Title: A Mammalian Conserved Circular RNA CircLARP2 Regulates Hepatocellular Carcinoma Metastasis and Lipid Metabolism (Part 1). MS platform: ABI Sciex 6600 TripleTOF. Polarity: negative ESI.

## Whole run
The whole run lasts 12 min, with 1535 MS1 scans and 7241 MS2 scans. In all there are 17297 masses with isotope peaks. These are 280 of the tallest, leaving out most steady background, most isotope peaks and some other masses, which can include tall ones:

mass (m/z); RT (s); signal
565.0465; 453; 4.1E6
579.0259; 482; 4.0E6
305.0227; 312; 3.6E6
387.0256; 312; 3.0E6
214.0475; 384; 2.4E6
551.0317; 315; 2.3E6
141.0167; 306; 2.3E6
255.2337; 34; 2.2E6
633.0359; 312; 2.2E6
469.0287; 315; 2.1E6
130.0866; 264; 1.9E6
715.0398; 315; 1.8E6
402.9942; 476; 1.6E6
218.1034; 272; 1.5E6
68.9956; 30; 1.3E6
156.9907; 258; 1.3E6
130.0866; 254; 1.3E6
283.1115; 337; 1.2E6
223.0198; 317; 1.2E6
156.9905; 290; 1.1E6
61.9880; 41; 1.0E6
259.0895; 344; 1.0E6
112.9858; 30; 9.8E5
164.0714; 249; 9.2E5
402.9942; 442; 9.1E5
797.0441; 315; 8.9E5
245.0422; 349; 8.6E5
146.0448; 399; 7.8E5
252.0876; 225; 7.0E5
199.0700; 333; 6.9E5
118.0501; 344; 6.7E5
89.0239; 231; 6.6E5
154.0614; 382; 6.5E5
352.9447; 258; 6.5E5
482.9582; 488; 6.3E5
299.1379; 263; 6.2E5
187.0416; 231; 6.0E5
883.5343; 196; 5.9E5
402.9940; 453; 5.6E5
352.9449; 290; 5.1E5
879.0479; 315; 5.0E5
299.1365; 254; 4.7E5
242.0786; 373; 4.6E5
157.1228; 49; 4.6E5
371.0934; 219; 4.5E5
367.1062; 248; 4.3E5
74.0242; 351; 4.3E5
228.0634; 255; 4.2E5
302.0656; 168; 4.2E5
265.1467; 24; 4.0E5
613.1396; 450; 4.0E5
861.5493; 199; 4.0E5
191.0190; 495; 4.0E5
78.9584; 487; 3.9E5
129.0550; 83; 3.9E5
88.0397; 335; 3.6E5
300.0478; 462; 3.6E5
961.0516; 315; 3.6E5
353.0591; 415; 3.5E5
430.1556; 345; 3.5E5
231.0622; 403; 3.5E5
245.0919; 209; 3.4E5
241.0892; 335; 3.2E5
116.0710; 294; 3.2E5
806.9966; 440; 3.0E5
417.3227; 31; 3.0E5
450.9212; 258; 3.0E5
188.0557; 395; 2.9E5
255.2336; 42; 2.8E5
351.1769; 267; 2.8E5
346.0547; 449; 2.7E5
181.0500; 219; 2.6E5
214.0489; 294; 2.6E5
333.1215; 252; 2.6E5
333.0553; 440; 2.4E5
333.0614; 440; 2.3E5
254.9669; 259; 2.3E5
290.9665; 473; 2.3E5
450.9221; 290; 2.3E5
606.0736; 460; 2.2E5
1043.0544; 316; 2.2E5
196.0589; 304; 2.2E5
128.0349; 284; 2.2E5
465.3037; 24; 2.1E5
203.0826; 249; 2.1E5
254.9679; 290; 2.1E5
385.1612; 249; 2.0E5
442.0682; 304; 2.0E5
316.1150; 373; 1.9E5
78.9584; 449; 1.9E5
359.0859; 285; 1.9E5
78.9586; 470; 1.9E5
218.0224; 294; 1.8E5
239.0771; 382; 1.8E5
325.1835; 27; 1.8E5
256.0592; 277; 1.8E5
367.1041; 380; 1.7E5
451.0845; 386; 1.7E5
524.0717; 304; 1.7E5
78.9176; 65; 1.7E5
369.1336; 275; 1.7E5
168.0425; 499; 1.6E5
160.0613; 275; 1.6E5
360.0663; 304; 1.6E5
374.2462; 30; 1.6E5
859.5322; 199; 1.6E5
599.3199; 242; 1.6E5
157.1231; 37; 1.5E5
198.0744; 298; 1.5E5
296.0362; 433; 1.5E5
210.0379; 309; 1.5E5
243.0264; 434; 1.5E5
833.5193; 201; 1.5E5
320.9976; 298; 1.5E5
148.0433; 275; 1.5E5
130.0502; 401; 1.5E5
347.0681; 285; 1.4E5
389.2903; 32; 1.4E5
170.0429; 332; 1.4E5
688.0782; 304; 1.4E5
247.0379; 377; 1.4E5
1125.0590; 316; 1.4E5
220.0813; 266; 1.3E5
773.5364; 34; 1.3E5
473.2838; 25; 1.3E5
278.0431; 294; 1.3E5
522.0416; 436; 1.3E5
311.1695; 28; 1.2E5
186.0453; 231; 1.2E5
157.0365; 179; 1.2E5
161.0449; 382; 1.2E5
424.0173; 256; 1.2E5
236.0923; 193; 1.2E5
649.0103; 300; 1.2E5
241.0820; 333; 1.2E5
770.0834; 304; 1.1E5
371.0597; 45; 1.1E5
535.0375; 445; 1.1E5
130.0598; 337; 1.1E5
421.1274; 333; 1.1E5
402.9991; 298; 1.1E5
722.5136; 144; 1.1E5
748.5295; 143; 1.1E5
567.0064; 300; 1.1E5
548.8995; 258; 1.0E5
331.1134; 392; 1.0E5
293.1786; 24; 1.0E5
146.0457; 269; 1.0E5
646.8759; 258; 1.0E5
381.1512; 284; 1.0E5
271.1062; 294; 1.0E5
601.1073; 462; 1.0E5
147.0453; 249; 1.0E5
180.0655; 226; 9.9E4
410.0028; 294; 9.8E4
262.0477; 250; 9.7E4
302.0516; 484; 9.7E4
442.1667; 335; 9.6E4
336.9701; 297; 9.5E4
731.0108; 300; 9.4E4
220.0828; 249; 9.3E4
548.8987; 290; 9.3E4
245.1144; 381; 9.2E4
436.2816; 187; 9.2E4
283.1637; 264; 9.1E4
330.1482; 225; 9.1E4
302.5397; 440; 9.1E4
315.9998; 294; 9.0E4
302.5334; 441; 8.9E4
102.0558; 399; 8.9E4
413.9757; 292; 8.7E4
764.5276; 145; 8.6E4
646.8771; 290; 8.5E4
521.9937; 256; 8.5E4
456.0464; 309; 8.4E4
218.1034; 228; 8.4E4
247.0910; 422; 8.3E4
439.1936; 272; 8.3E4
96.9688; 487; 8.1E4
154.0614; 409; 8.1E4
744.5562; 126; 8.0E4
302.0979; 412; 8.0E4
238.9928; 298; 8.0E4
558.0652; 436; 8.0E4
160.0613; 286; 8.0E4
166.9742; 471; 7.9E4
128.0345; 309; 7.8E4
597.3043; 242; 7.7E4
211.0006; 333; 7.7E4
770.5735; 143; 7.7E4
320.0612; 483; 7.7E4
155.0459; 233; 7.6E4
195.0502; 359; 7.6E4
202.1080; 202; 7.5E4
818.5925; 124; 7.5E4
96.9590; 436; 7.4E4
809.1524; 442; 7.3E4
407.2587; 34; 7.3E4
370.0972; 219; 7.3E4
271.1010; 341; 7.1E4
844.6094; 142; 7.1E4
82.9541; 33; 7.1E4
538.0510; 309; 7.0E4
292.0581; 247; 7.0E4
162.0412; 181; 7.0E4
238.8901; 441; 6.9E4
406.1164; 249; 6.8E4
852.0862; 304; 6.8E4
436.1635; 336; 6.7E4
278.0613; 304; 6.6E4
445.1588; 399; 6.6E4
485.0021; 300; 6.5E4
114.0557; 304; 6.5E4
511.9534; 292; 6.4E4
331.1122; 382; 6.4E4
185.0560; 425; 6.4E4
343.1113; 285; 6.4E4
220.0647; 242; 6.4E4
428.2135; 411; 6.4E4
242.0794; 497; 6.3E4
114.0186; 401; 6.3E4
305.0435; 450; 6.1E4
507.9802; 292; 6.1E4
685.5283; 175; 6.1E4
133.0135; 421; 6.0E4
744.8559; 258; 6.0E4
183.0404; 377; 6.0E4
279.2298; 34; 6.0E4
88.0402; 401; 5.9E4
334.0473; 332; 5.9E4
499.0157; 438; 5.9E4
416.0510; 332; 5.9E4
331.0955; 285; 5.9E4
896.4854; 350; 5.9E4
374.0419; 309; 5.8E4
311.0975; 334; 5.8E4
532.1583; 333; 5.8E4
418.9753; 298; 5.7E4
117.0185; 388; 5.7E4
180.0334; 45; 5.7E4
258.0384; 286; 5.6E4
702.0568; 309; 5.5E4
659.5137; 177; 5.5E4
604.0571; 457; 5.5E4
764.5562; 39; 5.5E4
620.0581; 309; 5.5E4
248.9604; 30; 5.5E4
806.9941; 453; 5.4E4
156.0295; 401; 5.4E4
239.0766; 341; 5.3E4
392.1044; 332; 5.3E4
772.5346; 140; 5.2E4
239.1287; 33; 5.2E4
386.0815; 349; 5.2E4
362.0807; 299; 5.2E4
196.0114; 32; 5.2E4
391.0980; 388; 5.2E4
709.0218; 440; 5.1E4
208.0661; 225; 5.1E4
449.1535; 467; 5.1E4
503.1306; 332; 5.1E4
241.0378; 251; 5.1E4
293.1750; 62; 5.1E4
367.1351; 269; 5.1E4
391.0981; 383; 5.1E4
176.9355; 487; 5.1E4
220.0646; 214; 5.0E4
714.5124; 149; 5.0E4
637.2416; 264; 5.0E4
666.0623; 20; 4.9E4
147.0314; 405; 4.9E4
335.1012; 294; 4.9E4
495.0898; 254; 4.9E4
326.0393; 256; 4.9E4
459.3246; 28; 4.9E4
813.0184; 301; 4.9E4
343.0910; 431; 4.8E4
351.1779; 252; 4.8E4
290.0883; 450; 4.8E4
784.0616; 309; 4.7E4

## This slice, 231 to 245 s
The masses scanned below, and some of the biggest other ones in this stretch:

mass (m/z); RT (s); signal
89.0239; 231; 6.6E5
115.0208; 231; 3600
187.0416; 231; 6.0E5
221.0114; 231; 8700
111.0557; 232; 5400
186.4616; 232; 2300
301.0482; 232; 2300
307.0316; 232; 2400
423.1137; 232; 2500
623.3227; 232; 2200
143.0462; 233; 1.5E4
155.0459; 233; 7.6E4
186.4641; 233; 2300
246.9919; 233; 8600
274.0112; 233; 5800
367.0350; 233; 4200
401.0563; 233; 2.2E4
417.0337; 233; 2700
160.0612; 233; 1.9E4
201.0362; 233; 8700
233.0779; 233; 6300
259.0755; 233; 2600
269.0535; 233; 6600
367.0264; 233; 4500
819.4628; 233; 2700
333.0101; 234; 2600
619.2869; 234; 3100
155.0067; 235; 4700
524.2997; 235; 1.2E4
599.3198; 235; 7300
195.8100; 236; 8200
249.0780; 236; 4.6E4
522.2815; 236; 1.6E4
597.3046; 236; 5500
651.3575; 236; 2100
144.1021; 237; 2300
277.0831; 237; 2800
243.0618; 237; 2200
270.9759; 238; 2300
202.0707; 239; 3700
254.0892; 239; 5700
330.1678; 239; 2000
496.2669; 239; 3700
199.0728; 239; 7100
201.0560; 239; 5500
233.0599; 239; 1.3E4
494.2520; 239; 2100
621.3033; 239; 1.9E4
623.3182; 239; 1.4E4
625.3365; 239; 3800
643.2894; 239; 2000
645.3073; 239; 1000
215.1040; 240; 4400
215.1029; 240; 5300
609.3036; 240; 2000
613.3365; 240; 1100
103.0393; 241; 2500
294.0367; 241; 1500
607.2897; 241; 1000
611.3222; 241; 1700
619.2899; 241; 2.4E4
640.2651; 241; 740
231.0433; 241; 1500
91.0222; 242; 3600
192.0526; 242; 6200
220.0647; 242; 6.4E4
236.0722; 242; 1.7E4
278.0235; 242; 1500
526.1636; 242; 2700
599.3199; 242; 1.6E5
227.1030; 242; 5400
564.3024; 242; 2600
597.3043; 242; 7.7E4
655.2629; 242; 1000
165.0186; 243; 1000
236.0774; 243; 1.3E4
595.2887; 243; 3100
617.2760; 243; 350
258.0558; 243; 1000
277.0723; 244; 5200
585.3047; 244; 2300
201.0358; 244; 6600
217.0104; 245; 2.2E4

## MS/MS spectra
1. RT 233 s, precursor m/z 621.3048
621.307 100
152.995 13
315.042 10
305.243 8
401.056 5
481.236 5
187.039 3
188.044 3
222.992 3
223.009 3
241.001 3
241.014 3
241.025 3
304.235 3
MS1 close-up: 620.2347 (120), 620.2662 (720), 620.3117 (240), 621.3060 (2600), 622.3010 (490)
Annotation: Tentatively the lipid LPI 20:3 (C29H51O12P, [M-H]-). Estimated probability 0.52.
Peak formulas, by exact mass: 152.995 C3H6O5P-; 187.039 C11H7O3-; 223.009 C6H7O9-; 241.001 C9H5O8-; 621.307 precursor

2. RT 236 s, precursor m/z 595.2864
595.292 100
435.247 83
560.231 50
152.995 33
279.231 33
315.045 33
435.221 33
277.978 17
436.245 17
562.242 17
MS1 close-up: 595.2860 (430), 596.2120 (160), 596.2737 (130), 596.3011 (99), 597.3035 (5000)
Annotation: Tentatively the lipid LPI 18:2 (C27H49O12P, [M-H]-). A better scan would help confirm this. Estimated probability 0.70.
Peak formulas, by exact mass: 152.995 C3H6O5P-; 279.231 C18H31O2-; 435.247 C21H40O7P-; 595.292 precursor

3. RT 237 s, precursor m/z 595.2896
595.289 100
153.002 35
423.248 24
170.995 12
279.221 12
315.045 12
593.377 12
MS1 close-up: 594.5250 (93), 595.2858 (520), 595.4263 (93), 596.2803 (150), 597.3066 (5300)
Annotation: Tentative composition C27H48O12P-.

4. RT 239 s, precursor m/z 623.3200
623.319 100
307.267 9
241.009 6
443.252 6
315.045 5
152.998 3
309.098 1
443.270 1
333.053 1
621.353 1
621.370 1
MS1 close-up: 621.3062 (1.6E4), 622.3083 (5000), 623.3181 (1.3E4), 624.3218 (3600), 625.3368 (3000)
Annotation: Tentative composition C29H52O12P-. A better scan would help confirm this.

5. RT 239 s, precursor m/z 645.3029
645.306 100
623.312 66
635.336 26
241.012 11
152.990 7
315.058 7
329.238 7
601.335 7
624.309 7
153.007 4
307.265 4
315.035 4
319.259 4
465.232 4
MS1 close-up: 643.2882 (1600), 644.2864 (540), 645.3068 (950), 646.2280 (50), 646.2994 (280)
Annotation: Composition C29H51NaO12P-; not identified further. This ion alone may not settle the call.

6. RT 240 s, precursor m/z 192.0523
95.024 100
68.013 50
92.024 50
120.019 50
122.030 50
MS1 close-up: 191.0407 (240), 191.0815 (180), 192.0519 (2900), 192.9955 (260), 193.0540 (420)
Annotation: Ion C7H6N5O2-, likely [M-H]- of C7H7N5O2; structure open. Estimated probability 0.80.
Chance of each structure for C7H7N5O2 [M-H]-: 6-(hydroxymethyl)-2-imino-1H-pteridin-4-ol, N=c1nc(O)c2nc(CO)cnc2[nH]1 (0.49); something else (0.51)
Peak formulas, by exact mass: 95.024 C4H3N2O-

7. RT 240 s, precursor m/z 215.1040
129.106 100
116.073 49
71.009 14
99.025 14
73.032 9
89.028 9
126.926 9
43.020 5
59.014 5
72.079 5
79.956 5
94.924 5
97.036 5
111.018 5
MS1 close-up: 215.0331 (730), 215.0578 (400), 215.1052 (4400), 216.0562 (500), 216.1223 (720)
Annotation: Composition C9H15N2O4-; not identified further. A better scan would help confirm this. Some main peaks are unassigned, so the spectrum may be mixed.

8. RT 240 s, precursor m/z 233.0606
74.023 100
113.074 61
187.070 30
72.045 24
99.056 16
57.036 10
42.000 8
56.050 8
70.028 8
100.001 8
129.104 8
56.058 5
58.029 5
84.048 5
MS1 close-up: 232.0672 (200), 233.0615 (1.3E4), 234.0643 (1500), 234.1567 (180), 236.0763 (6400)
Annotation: Small ions: 129.104 C6H13N2O-, 99.056 C4H7N2O-, 74.023 C2H4NO2-, 72.045 C3H6NO-, 58.029 C2H4NO-, 56.050 C3H6N-. Formula: undetermined. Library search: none.

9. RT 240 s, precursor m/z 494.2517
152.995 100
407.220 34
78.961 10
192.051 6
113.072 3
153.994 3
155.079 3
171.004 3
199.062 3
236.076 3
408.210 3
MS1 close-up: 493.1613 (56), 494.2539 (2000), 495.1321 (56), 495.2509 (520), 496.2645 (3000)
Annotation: Probably LPS 16:1, C22H42NO9P, as [M-H]-. Estimated probability 0.89.
Peak formulas, by exact mass: 152.995 C3H6O5P-; 192.051 C6H10NO6-; 407.220 C19H36O7P-

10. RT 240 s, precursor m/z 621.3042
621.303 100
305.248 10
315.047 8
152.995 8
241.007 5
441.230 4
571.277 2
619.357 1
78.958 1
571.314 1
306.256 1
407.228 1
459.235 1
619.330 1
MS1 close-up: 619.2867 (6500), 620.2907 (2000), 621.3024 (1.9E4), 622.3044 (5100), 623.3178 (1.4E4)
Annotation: Composition C29H50O12P-; not identified further. Estimated probability 1.00.
Peak formulas, by exact mass: 78.958 O3P-; 152.995 C3H6O5P-; 305.248 C20H33O2-; 315.047 C9H16O10P-; 407.228 C19H35O9-; 621.303 precursor

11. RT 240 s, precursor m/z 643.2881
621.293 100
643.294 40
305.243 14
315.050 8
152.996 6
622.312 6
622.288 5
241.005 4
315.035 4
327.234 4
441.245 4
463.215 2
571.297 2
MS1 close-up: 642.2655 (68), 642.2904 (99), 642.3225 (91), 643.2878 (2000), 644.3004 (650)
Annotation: Comes out with scan 1, and the two masses fit one molecule, C29H51O12P, as [M-H]- there and [M+Na-2H]- here. Going by this scan only: Composition C31H48O12P-; not identified further. A better scan would help confirm this. Some main peaks are unassigned, so the spectrum may be mixed.

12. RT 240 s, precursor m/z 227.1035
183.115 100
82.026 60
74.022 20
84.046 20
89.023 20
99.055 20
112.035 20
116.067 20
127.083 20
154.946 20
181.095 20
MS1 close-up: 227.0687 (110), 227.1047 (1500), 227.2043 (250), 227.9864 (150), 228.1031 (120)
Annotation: Tentative composition C10H15N2O4-. A better scan would help confirm this.

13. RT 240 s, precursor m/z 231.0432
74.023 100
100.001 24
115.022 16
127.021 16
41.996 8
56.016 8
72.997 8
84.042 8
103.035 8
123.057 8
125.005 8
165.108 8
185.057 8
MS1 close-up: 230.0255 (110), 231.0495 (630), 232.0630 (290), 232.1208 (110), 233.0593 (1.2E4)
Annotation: Ion C8H11N2O4S-, likely [M-H]- of C8H12N2O4S; structure open. Estimated probability 0.84. Class: Carboxylic acids and derivatives. A better scan would help confirm this.
Peak formulas, by exact mass: 74.023 C2H4NO2-; 115.022 C5H7OS-; 123.057 C6H7N2O-; 127.021 C6H7OS-; 185.057 C7H9N2O4-

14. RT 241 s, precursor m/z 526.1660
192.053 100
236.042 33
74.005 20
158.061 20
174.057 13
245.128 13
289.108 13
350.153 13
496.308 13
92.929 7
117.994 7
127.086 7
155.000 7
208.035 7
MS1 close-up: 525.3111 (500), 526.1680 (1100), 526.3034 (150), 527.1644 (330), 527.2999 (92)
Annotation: Ion C26H28N3O7S-, likely [M-H]- of C26H29N3O7S; structure open. Estimated probability 0.88. Class: Peptidomimetics.
Chance of each structure for C26H29N3O7S [M-H]-: CC1(C)SC(C(NC(=O)Cc2ccccc2)C(=O)O)N(C(=O)CNC(=O)Cc2ccccc2)C1C(=O)O (0.26); something else (0.74)
Peak formulas, by exact mass: 158.061 C10H8NO-; 174.057 C10H8NO2-; 245.128 C14H17N2O2-

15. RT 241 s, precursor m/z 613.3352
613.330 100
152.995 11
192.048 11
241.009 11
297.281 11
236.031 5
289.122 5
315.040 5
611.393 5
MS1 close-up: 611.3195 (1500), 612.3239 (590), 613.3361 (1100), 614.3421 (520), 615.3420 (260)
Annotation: Lipid: LPI 19:0 (C28H55O12P, [M-H]-). Branching and the place of the chain on the backbone are not determined.
Peak formulas, by exact mass: 152.995 C3H6O5P-; 297.281 C19H37O2-; 613.330 precursor

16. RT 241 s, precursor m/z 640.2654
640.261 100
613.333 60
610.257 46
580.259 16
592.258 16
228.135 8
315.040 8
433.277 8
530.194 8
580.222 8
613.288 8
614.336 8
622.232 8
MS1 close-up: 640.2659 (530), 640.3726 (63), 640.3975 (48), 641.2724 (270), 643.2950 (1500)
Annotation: Losses from the precursor: CH2O to 610.257, CH4S to 592.258. Formula: undetermined. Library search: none.

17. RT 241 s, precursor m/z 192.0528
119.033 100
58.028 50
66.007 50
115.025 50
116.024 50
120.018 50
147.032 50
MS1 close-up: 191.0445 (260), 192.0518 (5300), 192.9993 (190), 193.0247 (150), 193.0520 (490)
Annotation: Tentative composition C7H6N5O2-. Some main peaks are unassigned, so the spectrum may be mixed.

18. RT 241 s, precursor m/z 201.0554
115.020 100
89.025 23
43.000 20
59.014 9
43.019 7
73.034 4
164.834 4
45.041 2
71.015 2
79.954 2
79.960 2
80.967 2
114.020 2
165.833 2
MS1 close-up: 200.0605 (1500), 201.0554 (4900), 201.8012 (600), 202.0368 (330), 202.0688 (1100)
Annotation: Formula candidates: C12H9O3- 0.91. The first would be C12H10O3 as [M-H]-. If C12H9O3-: assigned ions: 59.014 C2H3O2-, 43.019 C2H3O-. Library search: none.

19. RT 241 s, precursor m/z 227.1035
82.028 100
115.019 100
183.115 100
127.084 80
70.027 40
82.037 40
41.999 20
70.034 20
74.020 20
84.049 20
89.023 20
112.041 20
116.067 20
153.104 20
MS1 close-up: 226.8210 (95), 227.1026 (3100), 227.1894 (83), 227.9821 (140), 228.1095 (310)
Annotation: Tentative composition C10H15N2O4-.

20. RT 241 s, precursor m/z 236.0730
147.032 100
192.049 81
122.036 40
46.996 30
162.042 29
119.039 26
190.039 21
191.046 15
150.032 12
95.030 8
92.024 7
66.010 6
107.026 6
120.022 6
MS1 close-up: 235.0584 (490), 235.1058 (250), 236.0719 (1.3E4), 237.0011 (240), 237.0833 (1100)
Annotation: Formula candidates: C12H14NO2S- 0.19. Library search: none.

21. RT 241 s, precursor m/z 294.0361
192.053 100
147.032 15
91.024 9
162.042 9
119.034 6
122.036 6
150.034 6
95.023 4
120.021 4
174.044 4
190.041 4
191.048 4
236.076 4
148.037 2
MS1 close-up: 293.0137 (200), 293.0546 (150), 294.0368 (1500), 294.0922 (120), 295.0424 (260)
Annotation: Formula candidates: C11H8N3O7- 0.76. The first would be C11H9N3O7 as [M-H]-. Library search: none.

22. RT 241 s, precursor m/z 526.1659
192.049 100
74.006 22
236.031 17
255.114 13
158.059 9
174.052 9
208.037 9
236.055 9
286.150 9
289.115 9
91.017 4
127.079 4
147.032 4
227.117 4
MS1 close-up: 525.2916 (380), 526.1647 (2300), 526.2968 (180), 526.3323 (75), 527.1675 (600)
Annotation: Ion C26H28N3O7S-, likely [M-H]- of C26H29N3O7S; structure open. Estimated probability 0.88. Class: Peptidomimetics. A better scan would help confirm this.
Chance of each structure for C26H29N3O7S [M-H]-: CC1(C)SC(C(NC(=O)Cc2ccccc2)C(=O)O)N(C(=O)CNC(=O)Cc2ccccc2)C1C(=O)O (0.21); something else (0.79)
Peak formulas, by exact mass: 74.006 C2H4NS-; 174.052 C5H8N3O4-; 192.049 C10H10NOS-; 208.037 C8H6N3O4-; 227.117 C14H15N2O-; 236.031 C9H6N3O5-; 255.114 C15H15N2O2-

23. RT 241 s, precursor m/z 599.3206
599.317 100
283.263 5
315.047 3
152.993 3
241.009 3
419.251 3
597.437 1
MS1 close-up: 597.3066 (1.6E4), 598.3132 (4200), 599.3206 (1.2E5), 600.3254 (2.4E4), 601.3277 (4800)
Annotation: Lipid: LPI 18:0 (C27H53O12P, [M-H]-).
Peak formulas, by exact mass: 283.263 C18H35O2-; 315.047 C9H16O10P-; 599.317 precursor

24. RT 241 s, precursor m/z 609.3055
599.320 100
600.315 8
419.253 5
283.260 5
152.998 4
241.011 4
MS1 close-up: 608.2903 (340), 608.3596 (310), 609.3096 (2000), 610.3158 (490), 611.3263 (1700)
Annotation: Tentative composition C28H50O12P-. A better scan would help confirm this. Some main peaks are unassigned, so the spectrum may be mixed.

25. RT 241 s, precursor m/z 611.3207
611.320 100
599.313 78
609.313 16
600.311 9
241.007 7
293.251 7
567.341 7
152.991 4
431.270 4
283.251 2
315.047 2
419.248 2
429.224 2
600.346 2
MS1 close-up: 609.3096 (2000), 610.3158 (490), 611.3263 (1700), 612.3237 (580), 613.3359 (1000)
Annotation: Tentative composition C28H52O12P-. A better scan would help confirm this.

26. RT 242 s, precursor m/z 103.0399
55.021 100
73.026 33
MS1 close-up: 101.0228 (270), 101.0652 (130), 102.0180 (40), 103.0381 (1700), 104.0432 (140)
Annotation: Composition C4H7O3-; not identified further. A better scan would help confirm this. Some main peaks are unassigned, so the spectrum may be mixed.

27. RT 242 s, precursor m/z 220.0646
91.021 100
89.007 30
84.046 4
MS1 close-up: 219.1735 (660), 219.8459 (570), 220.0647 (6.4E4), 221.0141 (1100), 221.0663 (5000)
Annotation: Ion C8H14NO4S-, likely [M-H]- of C8H15NO4S; structure open. Estimated probability 1.00.
Chance of each structure for C8H15NO4S [M-H]-: N-Acetyl-S- (3-hydroxypropyl)-cysteine, CC(=O)NC(CSCCCO)C(=O)O (0.45); N-Acetyl-S-(2-hydroxypropyl)-cysteine, CC(=O)NC(CSCC(C)O)C(=O)O (0.19); something else (0.36)
Peak formulas, by exact mass: 84.046 C4H6NO-; 89.007 C3H5OS-; 91.021 C3H7OS-

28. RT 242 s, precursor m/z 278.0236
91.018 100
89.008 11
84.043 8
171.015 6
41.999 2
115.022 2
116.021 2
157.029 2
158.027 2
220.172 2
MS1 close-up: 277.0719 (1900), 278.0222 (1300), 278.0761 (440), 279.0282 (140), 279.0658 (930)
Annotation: Formula candidates: C11H8N3O4S- 0.71. The first would be C11H9N3O4S as [M-H]-. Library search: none.

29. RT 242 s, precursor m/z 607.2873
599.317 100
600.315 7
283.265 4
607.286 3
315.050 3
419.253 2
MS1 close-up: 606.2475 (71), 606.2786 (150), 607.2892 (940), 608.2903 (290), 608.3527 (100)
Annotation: Appears at about the same time as scan 10, and the two masses fit one molecule, C27H47O10P, as [M+CH3COO]- there and [M+HCOO]- here. Going by this scan only: Tentative composition C26H49NaO12P-. This ion alone may not settle the call. Some main peaks are unassigned, so the spectrum may be mixed.

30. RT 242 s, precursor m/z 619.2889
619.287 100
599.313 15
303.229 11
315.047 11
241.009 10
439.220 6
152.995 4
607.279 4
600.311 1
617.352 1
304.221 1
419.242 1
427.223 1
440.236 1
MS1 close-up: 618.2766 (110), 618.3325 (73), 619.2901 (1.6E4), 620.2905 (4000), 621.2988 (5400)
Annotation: Appears at about the same time as scan 25, and together they fit one molecule, C26H49O10P, as [M+CH3COO]- there and [M-H+HCOONa]- here. From this scan alone: Composition C29H48O12P-; not identified further. A better scan would help confirm this.

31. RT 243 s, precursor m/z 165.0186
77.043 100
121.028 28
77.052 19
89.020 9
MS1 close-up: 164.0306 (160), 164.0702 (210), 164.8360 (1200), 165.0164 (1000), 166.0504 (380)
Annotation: Tentative composition C8H5O4-. Some main peaks are unassigned, so the spectrum may be mixed. The spectrum may be mixed.

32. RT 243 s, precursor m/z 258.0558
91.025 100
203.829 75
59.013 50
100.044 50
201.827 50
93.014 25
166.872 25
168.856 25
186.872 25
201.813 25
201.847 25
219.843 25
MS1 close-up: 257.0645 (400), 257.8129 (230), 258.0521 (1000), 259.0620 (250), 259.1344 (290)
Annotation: Reads as inorganic or metal-containing ion. Estimated probability 0.65.

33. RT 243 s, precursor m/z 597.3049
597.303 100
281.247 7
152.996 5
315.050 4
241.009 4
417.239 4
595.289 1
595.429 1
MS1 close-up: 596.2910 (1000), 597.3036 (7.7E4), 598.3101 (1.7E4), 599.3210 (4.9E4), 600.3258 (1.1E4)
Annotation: Elutes with scan 25, and the two masses fit one molecule, C26H49O10P, as [M+CH3COO]- there and [M+HCOO]- here. Going by this scan only: Fragments are those of a lysophosphatidylinositol. Mass fits LPI 18:1, C27H51O12P, as [M-H]-. The chain is known only by its carbons and double bonds.
Peak formulas, by exact mass: 152.996 C3H6O5P-; 281.247 C18H33O2-; 417.239 C21H38O6P-; 597.303 precursor

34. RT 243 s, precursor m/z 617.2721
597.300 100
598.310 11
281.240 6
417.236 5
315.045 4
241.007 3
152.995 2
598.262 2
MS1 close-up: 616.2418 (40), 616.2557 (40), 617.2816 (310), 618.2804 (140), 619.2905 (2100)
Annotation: Tentative composition C27H47NaO12P-. This ion alone may not settle the call. Some main peaks are unassigned, so the spectrum may be mixed.

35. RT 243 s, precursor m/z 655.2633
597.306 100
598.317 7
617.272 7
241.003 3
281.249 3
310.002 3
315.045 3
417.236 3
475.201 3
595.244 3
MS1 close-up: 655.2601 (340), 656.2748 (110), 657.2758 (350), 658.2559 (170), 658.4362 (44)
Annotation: Tentative composition C29H49ClO12P-. This ion alone may not settle the call. Some main peaks are unassigned, so the spectrum may be mixed.

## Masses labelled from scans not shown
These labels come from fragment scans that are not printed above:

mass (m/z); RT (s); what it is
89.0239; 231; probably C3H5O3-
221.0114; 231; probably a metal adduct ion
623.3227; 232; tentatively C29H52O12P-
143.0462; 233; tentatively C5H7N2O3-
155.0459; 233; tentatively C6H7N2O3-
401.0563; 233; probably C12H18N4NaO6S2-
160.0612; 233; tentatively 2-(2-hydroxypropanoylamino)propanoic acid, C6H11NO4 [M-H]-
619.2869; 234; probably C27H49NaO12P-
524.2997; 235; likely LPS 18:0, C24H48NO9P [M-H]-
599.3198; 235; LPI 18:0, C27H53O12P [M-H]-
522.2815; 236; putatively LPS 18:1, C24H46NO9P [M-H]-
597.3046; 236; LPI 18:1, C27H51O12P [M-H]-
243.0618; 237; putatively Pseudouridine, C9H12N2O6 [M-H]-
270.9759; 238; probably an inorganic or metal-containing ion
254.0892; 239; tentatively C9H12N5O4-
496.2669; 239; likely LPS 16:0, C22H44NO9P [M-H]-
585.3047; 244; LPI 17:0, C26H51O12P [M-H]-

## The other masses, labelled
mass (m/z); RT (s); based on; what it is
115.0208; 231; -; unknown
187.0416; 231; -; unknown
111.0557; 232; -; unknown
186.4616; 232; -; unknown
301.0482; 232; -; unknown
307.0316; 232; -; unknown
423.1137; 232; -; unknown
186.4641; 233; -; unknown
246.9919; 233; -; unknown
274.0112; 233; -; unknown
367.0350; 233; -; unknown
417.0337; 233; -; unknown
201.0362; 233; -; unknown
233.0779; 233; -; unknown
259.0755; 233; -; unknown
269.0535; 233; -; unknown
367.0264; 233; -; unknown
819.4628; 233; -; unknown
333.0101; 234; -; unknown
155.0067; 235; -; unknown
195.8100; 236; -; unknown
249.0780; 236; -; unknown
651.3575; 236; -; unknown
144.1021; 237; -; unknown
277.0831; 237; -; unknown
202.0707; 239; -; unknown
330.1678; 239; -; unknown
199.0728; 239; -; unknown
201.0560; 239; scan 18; unknown
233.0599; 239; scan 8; unknown
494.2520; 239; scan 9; likely LPS 16:1, C22H42NO9P [M-H]-
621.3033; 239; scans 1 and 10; tentatively LPI 20:3, C29H51O12P [M-H]-
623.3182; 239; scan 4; tentatively C29H52O12P-
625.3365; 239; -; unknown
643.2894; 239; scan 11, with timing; probably C31H48O12P- (the spectrum may be mixed), though it may just be [M+Na-2H]- of the molecule that gives 621.3033 (tentatively LPI 20:3)
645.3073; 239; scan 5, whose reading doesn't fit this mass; unknown
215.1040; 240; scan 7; probably C9H15N2O4- (the spectrum may be mixed)
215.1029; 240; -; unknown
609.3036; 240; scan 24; tentatively C28H50O12P- (the spectrum may be mixed)
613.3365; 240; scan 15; LPI 19:0, C28H55O12P [M-H]-
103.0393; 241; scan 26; probably C4H7O3- (the spectrum may be mixed)
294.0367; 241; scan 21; unknown
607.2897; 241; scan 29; tentatively C26H49NaO12P- (the spectrum may be mixed)
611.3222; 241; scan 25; tentatively C28H52O12P-
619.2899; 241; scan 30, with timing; probably C29H48O12P-, though it may just be [M+Na-2H]- of the molecule that gives 597.3043 (LPI 18:1)
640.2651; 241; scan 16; unknown
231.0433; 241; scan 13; probably C8H12N2O4S [M-H]-
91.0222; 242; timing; probably an in-source fragment of the molecule that gives 220.0647 (C8H15NO4S)
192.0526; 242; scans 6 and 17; probably C7H7N5O2 [M-H]-
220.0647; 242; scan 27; probably C8H15NO4S [M-H]-
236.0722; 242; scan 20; unknown
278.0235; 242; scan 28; unknown
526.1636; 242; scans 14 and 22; probably C26H29N3O7S [M-H]-
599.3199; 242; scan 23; LPI 18:0, C27H53O12P [M-H]-
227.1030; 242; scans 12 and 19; tentatively C10H15N2O4-
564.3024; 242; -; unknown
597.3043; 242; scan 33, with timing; LPI 18:1, C27H51O12P [M-H]-, though it may just be [M+HCOO]- of the molecule that gives 611.3222 (tentatively C26H49O10P)
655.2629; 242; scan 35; tentatively C29H49ClO12P- (the spectrum may be mixed)
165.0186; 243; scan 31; tentatively C8H5O4- (the spectrum may be mixed)
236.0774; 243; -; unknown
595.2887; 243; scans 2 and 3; tentatively LPI 18:2, C27H49O12P [M-H]-
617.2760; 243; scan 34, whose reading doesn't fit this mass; unknown
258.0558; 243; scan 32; probably an inorganic or metal-containing ion
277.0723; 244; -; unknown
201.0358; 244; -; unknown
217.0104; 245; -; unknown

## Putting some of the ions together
- At 242 s, 2 masses probably come from one molecule, C8H15NO4S: 220.0647 [M-H]- and 91.0222 fragment.